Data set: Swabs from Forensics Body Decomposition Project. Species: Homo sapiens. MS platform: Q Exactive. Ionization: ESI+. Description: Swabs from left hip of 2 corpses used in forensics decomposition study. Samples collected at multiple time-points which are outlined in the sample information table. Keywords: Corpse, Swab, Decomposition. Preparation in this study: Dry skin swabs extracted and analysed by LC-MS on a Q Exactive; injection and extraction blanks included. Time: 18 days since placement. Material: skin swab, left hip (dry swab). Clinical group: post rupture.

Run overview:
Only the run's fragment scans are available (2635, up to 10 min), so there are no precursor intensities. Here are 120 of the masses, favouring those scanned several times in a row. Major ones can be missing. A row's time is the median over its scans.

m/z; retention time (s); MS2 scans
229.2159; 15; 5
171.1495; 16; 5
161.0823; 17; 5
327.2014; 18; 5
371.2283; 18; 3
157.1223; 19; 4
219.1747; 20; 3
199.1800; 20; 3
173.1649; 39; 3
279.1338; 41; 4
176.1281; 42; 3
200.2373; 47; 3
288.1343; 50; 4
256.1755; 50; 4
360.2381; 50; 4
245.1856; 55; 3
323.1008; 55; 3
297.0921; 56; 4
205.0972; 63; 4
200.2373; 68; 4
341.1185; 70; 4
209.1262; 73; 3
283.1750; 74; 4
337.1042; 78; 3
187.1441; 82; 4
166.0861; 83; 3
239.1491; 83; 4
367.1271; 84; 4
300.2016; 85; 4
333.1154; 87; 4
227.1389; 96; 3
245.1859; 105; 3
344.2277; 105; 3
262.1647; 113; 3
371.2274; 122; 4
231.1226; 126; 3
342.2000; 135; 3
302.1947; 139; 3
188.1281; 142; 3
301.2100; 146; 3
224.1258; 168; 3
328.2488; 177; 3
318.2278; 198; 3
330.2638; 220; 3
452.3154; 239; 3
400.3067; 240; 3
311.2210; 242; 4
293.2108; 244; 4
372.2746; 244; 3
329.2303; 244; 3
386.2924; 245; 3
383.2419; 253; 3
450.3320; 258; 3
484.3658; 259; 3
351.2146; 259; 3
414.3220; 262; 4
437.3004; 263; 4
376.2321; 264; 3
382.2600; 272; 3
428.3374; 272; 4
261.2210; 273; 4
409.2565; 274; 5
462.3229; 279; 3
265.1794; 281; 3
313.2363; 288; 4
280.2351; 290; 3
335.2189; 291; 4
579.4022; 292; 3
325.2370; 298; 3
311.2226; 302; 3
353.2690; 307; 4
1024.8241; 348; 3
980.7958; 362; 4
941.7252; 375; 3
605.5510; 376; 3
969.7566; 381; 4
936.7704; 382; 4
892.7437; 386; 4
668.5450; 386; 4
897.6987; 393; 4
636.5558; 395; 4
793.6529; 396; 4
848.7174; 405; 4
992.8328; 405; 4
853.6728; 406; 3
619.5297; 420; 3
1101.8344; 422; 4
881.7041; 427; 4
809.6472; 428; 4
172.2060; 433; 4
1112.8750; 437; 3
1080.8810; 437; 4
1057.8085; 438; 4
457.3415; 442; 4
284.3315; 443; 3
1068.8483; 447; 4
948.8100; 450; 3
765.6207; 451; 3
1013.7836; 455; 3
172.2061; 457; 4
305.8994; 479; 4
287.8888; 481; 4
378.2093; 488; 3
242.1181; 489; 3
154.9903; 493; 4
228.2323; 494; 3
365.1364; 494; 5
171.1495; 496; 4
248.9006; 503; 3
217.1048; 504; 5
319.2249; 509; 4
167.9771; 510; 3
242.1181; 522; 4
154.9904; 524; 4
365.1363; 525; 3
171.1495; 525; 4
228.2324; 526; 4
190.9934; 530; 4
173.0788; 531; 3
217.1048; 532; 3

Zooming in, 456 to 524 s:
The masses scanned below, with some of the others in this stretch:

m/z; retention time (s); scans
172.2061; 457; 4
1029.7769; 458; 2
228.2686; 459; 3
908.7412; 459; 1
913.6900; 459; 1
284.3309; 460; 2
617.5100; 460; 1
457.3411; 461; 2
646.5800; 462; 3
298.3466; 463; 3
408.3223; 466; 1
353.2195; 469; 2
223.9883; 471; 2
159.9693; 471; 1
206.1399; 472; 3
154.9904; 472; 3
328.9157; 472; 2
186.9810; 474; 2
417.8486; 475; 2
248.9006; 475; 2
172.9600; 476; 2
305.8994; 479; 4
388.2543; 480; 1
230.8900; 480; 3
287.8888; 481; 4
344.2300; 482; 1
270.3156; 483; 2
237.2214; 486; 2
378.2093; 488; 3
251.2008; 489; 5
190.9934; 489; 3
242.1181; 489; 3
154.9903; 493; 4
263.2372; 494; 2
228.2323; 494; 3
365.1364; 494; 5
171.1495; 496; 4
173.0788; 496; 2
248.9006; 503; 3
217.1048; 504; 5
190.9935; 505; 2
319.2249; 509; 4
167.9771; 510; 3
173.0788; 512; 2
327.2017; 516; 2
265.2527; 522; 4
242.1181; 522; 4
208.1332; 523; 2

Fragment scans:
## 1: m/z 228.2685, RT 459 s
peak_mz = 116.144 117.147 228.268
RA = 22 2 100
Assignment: The ion is C15H34N+. Class: Organonitrogen compounds.
Fragment ions:
- 116.144 = C7H18N+ (C8H16 lost)
- 228.268 = C15H34N+ (precursor)

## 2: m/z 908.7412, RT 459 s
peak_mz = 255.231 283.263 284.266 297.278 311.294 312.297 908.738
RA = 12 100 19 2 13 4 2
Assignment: C50H102NO12+; most likely C50H98O12 as [M+NH4]+. No structure assigned.
Fragment ions:
- 255.231 = C16H31O2+
- 283.263 = C18H35O2+
- 311.294 = C20H39O2+
- 908.738 = C50H102NO12+ (precursor)
Structure candidates for C50H98O12 [M+NH4]+, most likely first:
- CCCCCCCCCCCCCCCC(=O)OCCOCCOCCOCCOCCOCCOCCOCCOCCOC(=O)CCCCCCCCCCCCCCC, p=0.38
- something else, p=0.62

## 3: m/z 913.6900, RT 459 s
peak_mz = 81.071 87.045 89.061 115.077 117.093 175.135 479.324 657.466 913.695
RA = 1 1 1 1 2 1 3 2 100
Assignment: Ion formula probably C50H98NaO12+. This ion alone may not settle the call.

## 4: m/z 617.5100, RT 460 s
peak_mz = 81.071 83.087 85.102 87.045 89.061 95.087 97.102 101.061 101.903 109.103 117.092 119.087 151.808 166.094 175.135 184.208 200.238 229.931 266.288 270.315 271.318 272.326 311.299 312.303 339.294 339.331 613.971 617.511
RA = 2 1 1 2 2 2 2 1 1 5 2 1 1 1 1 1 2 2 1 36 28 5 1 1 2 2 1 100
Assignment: The ion is C37H70NaO5+. This ion alone may not settle the call.

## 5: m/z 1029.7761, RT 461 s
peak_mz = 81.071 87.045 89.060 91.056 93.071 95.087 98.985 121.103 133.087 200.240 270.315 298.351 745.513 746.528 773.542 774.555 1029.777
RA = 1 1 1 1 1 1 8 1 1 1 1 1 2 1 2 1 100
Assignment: [M+Na]+ of C56H110O14; a weak lead is CCCCCCCCCCCCCCCCCC(=O)OCCOCCOCCOCCOCCOCCOCCOCCOCCOCCOCCOC(=O)CCCCCCCCCCCCCCC or something close to it. This scan alone may not settle the call.
Fragment ions:
- 87.045 = C4H7O2+
- 95.087 = C7H11+
- 773.542 = C40H78NaO12+
- 1029.777 = C56H110NaO14+ (precursor)

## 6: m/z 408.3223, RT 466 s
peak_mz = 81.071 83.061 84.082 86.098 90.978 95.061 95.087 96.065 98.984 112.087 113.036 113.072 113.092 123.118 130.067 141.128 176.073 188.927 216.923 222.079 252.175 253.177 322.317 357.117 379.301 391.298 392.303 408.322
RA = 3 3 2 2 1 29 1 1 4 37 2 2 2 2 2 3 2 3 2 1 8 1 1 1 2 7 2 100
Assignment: C23H42N3O3+; most likely C23H41N3O3 as [M+H]+. No structure assigned. This scan alone may not settle the call.
Fragment ions:
- 83.061 = C4H7N2+
- 84.082 = C5H10N+
- 95.061 = C5H7N2+
- 112.087 = C5H10N3+
- 141.128 = C9H17O+
- 391.298 = C23H39N2O3+ (NH3 lost)
- 408.322 = C23H42N3O3+ (precursor)

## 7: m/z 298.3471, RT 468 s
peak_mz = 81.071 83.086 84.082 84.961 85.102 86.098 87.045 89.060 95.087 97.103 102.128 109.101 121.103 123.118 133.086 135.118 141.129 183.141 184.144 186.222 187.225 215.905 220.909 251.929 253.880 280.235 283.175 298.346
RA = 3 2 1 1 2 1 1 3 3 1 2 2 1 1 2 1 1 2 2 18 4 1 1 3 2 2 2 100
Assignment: The ion is C20H44N+. This scan alone may not settle the call.

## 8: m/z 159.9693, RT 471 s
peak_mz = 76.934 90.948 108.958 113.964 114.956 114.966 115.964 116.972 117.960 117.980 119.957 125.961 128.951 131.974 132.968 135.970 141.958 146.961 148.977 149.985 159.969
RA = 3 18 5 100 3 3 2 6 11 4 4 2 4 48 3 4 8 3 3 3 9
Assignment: Reads as inorganic or metal-containing ion.

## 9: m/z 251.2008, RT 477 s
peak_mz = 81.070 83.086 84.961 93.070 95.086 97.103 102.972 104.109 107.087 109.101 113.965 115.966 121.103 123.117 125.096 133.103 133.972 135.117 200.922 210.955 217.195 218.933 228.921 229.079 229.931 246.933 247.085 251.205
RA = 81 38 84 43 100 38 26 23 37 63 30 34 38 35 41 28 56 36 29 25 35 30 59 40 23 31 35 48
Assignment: Small ions: 135.117 C10H15+, 125.096 C8H13O+, 123.117 C9H15+, 109.101 C8H13+, 95.086 C7H11+, 93.070 C7H9+, 83.086 C6H11+, 81.070 C6H9+.

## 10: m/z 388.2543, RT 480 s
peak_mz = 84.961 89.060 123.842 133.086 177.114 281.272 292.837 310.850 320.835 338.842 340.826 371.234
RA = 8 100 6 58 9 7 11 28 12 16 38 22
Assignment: Likely Octaethylene glycol, OCCOCCOCCOCCOCCOCCOCCOCCO (C16H34O9, [M+NH4]+).
Fragment ions:
- 89.060 = C4H9O2+ from *CCOCCO
- 133.086 = C6H13O3+ from *CCOCCOCCO
Structure candidates for C16H34O9 [M+NH4]+, most likely first:
- Octaethylene glycol, OCCOCCOCCOCCOCCOCCOCCOCCO, p=0.77
- something else, p=0.23

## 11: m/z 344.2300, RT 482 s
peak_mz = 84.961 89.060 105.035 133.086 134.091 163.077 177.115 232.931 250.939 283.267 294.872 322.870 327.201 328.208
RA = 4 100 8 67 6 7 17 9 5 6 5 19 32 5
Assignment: Small ions: 133.086 C6H13O3+, 89.060 C4H9O2+.

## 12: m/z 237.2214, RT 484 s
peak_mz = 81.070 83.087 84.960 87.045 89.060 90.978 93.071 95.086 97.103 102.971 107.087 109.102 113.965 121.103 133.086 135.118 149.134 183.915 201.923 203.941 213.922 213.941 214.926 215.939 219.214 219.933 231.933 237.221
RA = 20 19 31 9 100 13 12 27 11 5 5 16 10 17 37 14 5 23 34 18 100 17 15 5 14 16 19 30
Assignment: The ion is C16H29O+. This ion alone may not settle the call. Some main peaks are unassigned, so the spectrum may be mixed.

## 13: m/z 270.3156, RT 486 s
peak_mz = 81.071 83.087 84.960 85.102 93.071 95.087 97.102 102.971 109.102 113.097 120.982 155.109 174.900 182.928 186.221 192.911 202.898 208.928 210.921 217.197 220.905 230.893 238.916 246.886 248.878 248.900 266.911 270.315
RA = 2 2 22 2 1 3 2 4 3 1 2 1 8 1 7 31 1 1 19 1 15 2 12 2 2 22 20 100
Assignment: Ion formula probably C18H40N+. This spectrum alone may not be enough to confirm it. Some main peaks are unassigned, so the spectrum may be mixed.

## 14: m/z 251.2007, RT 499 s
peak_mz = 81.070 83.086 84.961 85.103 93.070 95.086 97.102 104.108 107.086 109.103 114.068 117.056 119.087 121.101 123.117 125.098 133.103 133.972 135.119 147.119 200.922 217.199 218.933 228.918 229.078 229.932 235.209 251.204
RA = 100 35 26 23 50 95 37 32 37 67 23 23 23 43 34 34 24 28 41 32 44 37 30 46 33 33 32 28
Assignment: The ion is C16H27O2+. Some main peaks are unassigned, so the spectrum may be mixed.

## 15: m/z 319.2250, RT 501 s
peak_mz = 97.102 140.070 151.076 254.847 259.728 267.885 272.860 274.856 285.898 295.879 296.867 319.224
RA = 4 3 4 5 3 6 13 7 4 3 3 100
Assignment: Ion formula probably C18H32NaO3+. This ion alone may not settle the call.

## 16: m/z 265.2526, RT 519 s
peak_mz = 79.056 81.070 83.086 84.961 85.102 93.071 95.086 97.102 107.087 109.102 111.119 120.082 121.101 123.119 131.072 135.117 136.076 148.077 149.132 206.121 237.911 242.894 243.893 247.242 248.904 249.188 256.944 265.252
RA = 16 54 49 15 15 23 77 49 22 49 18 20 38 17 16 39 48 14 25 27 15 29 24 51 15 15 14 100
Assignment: Formula candidates: C18H33O+, score 0.92. If C18H33O+: peaks explained: 247.242 C18H31+, 149.132 C11H17+, 135.117 C10H15+, 109.102 C8H13+, 97.102 C7H13+, 95.086 C7H11+, 83.086 C6H11+, 81.070 C6H9+. Precursor loses H2O to 247.242.

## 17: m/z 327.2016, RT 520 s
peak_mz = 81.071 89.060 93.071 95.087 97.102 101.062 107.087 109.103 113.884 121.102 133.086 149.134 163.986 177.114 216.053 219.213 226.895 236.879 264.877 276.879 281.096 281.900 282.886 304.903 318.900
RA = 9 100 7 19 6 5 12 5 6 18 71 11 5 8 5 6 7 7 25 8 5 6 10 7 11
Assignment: [M+H]+ of C14H30O8; best candidate, uncertain: heptaethylene glycol, OCCOCCOCCOCCOCCOCCOCCO. This scan alone may not settle the call.
Fragment ions:
- 81.071 = C6H9+
- 89.060 = C4H9O2+
- 95.087 = C7H11+
- 97.102 = C7H13+
- 107.087 = C8H11+
- 133.086 = C6H13O3+ (C8H18O5 lost)
- 149.134 = C11H17+
Structure candidates for C14H30O8 [M+H]+, most likely first:
- heptaethylene glycol, OCCOCCOCCOCCOCCOCCOCCO, p=0.52
- something else, p=0.48

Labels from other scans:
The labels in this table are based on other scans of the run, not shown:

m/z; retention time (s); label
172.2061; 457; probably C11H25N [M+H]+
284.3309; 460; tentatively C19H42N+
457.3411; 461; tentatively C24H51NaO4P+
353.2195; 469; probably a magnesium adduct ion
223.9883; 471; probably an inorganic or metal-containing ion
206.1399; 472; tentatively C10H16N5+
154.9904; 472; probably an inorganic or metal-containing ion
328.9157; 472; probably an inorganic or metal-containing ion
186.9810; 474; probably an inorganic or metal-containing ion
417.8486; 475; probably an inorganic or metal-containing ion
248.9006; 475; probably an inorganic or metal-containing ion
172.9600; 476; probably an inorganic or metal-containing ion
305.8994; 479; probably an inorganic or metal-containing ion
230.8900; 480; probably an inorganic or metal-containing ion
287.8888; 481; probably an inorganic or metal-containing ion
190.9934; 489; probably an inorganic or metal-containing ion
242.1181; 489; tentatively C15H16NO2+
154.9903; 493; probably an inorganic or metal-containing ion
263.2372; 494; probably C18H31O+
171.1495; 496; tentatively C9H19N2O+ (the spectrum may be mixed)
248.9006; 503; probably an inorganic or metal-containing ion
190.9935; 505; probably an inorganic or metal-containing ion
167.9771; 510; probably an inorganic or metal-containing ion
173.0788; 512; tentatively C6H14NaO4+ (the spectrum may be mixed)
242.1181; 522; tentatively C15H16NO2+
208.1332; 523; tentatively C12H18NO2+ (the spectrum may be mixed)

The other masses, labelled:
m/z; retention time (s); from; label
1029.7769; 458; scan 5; tentatively CCCCCCCCCCCCCCCCCC(=O)OCCOCCOCCOCCOCCOCCOCCOCCOCCOCCOCCOC(=O)CCCCCCCCCCCCCCC or an isomer, C56H110O14 [M+Na]+, usually a lab contaminant
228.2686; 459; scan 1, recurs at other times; C15H34N+ (perhaps background, or a peak's tail)
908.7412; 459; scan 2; probably C50H98O12 [M+NH4]+
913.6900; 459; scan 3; tentatively C50H98NaO12+
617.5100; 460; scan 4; probably C37H70NaO5+
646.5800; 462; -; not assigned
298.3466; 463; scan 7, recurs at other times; probably C20H44N+ (perhaps background, or a peak's tail)
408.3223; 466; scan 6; probably C23H41N3O3 [M+H]+
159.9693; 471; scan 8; probably an inorganic or metal-containing ion
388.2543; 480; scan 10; likely Octaethylene glycol, C16H34O9 [M+NH4]+, usually a lab contaminant
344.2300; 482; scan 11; not assigned
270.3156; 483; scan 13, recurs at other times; tentatively C18H40N+ (the spectrum may be mixed) (perhaps background, or a peak's tail)
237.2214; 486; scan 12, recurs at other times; probably C16H29O+ (the spectrum may be mixed) (perhaps background, or a peak's tail)
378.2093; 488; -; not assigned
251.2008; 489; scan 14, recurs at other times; probably C16H27O2+ (the spectrum may be mixed) (perhaps background, or a peak's tail)
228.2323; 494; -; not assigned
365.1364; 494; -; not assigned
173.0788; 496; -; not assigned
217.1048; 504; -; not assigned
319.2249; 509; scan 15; tentatively C18H32NaO3+
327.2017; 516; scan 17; tentatively heptaethylene glycol, C14H30O8 [M+H]+, usually a lab contaminant
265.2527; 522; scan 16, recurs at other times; not assigned (perhaps background, or a peak's tail)